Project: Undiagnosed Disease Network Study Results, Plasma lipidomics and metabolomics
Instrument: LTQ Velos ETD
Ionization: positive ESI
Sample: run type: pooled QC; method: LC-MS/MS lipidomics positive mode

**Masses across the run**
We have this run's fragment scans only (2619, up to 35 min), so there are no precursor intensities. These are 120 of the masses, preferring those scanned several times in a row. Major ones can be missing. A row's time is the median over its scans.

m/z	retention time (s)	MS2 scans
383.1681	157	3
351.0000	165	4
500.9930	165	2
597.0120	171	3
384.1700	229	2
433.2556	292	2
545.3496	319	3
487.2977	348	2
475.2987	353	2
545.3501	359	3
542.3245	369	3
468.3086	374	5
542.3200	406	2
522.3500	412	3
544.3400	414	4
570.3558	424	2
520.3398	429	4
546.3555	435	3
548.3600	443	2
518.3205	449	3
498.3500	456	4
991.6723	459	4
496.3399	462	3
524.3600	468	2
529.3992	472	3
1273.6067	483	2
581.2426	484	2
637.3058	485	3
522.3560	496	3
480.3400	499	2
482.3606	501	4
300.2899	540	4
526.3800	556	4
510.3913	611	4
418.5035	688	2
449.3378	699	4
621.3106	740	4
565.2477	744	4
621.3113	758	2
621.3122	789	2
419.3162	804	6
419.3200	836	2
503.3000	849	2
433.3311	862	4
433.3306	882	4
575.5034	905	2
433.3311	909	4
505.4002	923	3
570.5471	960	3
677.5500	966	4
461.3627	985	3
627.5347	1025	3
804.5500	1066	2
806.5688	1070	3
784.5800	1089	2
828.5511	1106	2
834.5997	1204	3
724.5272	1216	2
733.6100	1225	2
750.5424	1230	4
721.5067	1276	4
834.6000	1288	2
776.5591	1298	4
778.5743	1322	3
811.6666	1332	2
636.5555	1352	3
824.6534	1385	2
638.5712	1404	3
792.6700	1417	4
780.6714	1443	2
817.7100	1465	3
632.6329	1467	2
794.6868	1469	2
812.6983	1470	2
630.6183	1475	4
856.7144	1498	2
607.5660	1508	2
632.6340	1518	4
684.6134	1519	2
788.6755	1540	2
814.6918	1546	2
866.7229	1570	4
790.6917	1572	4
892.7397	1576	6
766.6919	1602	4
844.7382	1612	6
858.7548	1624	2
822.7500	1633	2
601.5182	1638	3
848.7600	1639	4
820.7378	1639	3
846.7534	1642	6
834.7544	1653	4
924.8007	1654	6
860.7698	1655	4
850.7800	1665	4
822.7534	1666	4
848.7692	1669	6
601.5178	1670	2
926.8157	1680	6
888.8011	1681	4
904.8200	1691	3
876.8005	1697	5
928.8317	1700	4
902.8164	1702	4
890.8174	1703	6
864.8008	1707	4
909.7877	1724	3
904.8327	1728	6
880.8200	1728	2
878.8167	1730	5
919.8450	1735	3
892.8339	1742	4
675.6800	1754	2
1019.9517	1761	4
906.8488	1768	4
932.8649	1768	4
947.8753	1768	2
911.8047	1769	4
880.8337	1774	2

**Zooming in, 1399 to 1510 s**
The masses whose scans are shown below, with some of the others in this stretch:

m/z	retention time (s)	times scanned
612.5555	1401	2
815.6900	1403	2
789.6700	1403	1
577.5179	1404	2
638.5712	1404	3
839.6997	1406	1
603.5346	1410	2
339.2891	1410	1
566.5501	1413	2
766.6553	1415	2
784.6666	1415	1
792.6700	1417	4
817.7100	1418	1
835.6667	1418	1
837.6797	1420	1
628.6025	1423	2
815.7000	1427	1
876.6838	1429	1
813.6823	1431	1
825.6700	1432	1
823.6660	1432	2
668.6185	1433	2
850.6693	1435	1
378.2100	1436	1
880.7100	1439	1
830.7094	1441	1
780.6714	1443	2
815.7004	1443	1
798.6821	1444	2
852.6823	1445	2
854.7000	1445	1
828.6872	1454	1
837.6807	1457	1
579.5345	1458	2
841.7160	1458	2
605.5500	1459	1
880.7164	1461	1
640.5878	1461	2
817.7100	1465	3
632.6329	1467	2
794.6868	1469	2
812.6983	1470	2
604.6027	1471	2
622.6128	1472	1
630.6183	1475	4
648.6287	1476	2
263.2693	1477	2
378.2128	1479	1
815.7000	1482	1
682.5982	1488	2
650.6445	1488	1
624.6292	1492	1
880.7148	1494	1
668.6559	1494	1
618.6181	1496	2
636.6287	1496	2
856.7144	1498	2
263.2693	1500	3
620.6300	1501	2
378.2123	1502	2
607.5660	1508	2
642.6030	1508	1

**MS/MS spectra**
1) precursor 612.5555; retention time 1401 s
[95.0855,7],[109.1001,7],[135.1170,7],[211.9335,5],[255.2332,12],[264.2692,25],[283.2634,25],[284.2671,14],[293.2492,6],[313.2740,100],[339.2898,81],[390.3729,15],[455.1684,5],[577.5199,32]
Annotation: Assigned product ions: 577.5199 C37H69O4+, 339.2898 C21H39O3+, 313.2740 C19H37O3+. The ion is C37H74NO5+. Class: Glycerolipids.

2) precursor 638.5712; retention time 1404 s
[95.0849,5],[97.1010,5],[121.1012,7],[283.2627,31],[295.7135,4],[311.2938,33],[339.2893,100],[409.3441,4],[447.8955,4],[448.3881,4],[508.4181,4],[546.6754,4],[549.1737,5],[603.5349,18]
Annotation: Peaks explained: 339.2893 C21H39O3+, 311.2938 C20H39O2+. diacylglycerol; DG 18:1_18:1; C39H72O5; [M+NH4]+.

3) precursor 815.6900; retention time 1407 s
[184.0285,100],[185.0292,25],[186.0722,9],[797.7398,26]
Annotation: A weak lead: SM 42:2;O2, C47H93N2O6P, [M+H]+. The selected precursor is its M+2 isotope peak.

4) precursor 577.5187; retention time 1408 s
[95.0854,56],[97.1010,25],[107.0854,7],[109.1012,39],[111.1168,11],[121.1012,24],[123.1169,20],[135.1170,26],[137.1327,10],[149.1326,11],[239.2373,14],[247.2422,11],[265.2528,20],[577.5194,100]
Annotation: Fragment formulas: 135.1170 C10H15+, 109.1012 C8H13+, 95.0854 C7H11+. The ion is C37H69O4+. Class: Glycerolipids.

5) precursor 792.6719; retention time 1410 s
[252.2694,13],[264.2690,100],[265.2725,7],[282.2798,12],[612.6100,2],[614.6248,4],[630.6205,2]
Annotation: Assigned product ions: 264.2690 C18H34N+, 252.2694 C17H34N+. Likely the lipid HexCer 42:2;O2 (C48H91NO8, [M+H-H2O]+).

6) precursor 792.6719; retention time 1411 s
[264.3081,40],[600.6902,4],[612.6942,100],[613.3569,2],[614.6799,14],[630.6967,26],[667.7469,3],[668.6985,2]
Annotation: Ion formula probably C48H90NO7+. A better scan would help confirm this. Much of the strong signal is not assigned to this ion.

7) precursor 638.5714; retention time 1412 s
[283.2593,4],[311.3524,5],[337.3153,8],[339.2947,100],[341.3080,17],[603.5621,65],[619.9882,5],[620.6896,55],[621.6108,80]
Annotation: Ion formula probably C39H76NO5+.

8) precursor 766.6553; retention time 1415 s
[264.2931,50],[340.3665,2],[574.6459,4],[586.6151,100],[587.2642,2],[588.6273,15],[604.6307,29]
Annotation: The ion is C46H88NO7+. A better scan would help confirm this.

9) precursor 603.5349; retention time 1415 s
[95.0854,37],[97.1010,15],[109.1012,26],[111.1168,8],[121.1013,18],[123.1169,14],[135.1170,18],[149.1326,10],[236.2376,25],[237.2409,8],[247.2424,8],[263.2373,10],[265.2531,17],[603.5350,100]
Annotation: Peaks explained: 109.1012 C8H13+, 95.0854 C7H11+. Ion C39H71O4+, likely [M+H-H2O]+ of C39H72O5; structure open. Class: Glycerolipids.

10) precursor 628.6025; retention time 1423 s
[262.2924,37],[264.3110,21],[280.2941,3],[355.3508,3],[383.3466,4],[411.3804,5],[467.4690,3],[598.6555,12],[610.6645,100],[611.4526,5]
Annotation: The ion is C42H78NO2+. A better scan would help confirm this. Much of the strong signal is not assigned to this ion.

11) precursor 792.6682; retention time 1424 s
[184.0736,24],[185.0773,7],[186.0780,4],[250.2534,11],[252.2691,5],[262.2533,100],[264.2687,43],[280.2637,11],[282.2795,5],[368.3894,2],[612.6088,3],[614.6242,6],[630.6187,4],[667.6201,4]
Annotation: Assigned ions: 280.2637 C18H34NO+, 264.2687 C18H34N+, 262.2533 C18H32N+. A weak lead: HexCer 42:2;O2, C48H91NO8, [M+H-H2O]+.

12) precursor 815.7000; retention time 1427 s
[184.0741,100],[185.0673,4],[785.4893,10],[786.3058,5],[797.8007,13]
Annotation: sphingomyelin; SM 42:1;O2; C47H95N2O6P; [M+H]+.

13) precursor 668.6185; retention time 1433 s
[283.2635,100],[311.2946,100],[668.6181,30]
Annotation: Peaks explained: 311.2946 C20H39O2+, 283.2635 C18H35O2+. Ion formula probably C41H82NO5+.

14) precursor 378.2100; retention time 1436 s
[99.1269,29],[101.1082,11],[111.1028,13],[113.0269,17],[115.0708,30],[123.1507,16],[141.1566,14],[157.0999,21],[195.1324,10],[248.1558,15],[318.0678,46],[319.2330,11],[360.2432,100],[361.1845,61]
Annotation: Ion formula probably C17H32NO8+. A better scan would help confirm this.

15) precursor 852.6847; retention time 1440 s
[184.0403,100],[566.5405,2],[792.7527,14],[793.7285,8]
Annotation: Likely the lipid PC O-42:4 (C50H94NO7P, [M+H]+). A better scan would help confirm this.

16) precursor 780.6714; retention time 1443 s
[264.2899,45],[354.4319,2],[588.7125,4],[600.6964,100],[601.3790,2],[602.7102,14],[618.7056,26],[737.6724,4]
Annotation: The ion is C47H90NO7+. A better scan would help confirm this. Much of the strong signal is not assigned to this ion.

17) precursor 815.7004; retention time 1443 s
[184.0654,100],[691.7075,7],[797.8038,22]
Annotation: Likely the lipid SM 42:1;O2 (C47H96N2O6P, [M]+).

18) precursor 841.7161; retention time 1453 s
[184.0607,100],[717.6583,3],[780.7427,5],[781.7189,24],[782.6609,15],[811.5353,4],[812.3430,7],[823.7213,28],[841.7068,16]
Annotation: Ion formula probably C49H98N2O6P+. A better scan would help confirm this.

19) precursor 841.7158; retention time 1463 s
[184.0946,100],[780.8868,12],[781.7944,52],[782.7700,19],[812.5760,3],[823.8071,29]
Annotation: Ion formula probably C49H98N2O6P+. A better scan would help confirm this.

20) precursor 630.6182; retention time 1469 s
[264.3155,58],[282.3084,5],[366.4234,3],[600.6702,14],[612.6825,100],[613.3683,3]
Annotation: The ion is C42H80NO2+. A better scan would help confirm this. Much of the strong signal is not assigned to this ion.

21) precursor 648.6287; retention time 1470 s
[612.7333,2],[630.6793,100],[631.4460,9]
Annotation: The ion is C42H82NO3+. A better scan would help confirm this. Much of the strong signal is not assigned to this ion.

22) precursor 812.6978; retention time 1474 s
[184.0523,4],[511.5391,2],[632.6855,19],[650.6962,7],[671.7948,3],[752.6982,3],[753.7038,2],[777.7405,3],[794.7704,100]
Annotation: Ion formula probably C48H94NO8+. Much of the strong signal is not assigned to this ion.

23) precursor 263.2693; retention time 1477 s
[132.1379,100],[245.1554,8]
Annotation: Ion formula probably C14H35N2O2+. A better scan would help confirm this.

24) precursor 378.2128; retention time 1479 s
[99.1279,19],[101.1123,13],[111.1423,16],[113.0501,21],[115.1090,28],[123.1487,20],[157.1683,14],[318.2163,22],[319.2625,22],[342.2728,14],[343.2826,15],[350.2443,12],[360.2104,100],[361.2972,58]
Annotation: Ion formula probably C17H32NO8+. A better scan would help confirm this.

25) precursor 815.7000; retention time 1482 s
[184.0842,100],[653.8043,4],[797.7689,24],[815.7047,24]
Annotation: A weak lead: SM 42:1;O2, C47H96N2O6P, [M]+.

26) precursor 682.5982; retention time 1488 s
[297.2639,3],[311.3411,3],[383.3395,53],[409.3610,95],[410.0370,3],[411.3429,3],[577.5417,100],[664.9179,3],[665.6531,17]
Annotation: The ion is C41H80NO6+. A better scan would help confirm this.

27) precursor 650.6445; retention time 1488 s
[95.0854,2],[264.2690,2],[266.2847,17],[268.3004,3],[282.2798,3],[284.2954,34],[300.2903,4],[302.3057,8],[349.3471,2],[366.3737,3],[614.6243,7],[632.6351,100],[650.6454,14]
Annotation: Fragments: 632.6351 C42H82NO2+, 284.2954 C18H38NO+. A weak lead: Cer 42:1;O2, C42H83NO3, [M+H]+.

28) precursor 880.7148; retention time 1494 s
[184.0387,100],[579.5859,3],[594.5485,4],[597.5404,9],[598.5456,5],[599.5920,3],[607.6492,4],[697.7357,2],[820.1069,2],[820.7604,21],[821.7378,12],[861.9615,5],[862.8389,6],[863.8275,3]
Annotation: Likely the lipid PC O-44:4 (C52H98NO7P, [M+H]+). A better scan would help confirm this.

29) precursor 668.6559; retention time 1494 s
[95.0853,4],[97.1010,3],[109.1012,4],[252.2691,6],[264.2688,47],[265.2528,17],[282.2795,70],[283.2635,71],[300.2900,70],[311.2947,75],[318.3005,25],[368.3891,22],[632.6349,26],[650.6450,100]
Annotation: Assigned product ions: 650.6450 C42H84NO3+, 311.2947 C20H39O2+, 300.2900 C18H38NO2+, 283.2635 C18H35O2+. Likely the lipid Cer 42:0;O3 (C42H85NO4, [M+H]+).

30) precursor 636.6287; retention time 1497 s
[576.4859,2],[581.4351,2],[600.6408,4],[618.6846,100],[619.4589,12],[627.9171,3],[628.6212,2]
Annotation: The ion is C41H82NO3+. A better scan would help confirm this. Much of the strong signal is not assigned to this ion.

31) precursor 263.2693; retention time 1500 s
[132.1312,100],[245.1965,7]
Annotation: Ion formula probably C14H35N2O2+. A better scan would help confirm this. Much of the strong signal is not assigned to this ion.

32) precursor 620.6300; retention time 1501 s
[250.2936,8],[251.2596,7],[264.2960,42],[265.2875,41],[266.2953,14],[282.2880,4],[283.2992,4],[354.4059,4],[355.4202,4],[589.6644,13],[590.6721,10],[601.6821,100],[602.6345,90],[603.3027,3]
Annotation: Likely inorganic or metal-containing ion. A better scan would help confirm this.

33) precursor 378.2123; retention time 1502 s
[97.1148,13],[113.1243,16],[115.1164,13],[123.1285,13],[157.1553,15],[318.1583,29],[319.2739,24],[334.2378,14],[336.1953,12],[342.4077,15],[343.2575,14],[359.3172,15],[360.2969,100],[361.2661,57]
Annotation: Ion formula probably C17H32NO8+. A better scan would help confirm this.

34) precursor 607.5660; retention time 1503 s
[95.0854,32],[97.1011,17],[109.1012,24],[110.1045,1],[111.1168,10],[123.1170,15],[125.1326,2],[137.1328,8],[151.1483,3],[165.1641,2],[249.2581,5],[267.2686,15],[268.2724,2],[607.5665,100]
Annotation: Fragment formulas: 109.1012 C8H13+, 95.0854 C7H11+. The ion is C39H75O4+. Class: Glycerolipids.

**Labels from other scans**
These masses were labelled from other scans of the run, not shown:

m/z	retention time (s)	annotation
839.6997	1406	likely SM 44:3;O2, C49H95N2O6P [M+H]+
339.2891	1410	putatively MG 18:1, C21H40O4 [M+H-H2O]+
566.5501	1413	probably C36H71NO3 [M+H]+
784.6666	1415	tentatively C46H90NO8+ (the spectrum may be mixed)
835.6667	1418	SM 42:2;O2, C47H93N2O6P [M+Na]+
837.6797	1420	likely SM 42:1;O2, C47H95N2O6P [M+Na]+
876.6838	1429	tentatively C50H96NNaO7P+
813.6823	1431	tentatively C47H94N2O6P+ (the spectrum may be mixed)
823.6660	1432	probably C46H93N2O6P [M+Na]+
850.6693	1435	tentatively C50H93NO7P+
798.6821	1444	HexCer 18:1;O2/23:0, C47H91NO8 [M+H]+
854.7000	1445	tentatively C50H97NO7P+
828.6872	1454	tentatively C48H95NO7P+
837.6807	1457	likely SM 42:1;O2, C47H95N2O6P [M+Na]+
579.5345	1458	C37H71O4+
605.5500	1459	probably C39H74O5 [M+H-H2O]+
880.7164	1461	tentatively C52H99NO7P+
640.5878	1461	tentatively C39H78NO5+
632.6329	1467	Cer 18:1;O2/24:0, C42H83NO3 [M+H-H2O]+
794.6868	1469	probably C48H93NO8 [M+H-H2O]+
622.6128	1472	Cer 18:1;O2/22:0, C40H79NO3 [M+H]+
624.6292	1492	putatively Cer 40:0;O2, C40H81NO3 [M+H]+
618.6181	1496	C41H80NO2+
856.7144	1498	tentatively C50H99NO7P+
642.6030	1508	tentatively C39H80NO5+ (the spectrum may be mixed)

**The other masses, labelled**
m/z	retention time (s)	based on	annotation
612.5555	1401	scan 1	C37H74NO5+
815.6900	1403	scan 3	perhaps an isotope peak of C47H94N2O6P+
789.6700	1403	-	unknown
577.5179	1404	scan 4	C37H69O4+
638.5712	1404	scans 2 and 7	DG 18:1_18:1, C39H72O5 [M+NH4]+
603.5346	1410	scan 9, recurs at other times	probably C39H72O5 [M+H-H2O]+ (perhaps background, or a peak's tail)
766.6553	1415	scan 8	probably C46H88NO7+
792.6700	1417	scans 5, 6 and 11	likely HexCer 42:2;O2, C48H91NO8 [M+H-H2O]+
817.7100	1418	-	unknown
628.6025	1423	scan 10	probably C42H78NO2+ (the spectrum may be mixed)
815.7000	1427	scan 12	SM 42:1;O2, C47H95N2O6P [M+H]+
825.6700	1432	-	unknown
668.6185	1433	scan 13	tentatively C41H82NO5+
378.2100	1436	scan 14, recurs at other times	tentatively C17H32NO8+ (perhaps background, or a peak's tail)
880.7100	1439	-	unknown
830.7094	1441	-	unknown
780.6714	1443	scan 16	probably C47H90NO7+ (the spectrum may be mixed)
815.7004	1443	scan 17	likely SM 42:1;O2, C47H96N2O6P [M]+
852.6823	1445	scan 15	likely PC O-42:4, C50H94NO7P [M+H]+
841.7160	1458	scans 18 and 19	tentatively C49H98N2O6P+
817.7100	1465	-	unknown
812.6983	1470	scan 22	tentatively C48H94NO8+ (the spectrum may be mixed)
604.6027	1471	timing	probably [M+H-H2O]+ of the molecule that gives 622.6128 (Cer 18:1;O2/22:0)
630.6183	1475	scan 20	probably C42H80NO2+ (the spectrum may be mixed)
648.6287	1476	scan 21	probably C42H82NO3+ (the spectrum may be mixed)
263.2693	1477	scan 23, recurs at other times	tentatively C14H35N2O2+ (perhaps background, or a peak's tail)
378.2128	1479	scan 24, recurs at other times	tentatively C17H32NO8+ (perhaps background, or a peak's tail)
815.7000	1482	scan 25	tentatively SM 42:1;O2, C47H96N2O6P [M]+
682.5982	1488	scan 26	probably C41H80NO6+
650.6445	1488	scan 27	tentatively Cer 42:1;O2, C42H83NO3 [M+H]+
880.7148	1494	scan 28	likely PC O-44:4, C52H98NO7P [M+H]+
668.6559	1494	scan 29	likely Cer 42:0;O3, C42H85NO4 [M+H]+
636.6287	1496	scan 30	probably C41H82NO3+ (the spectrum may be mixed)
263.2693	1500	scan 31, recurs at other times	tentatively C14H35N2O2+ (the spectrum may be mixed) (perhaps background, or a peak's tail)
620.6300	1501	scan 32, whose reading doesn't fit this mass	unknown
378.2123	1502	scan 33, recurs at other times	tentatively C17H32NO8+ (perhaps background, or a peak's tail)
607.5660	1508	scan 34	C39H75O4+

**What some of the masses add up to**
- At 1472 s, 2 masses probably come from one molecule, Cer 18:1;O2/22:0 (C40H79NO3): 622.6128 [M+H]+ and 604.6027 [M+H-H2O]+.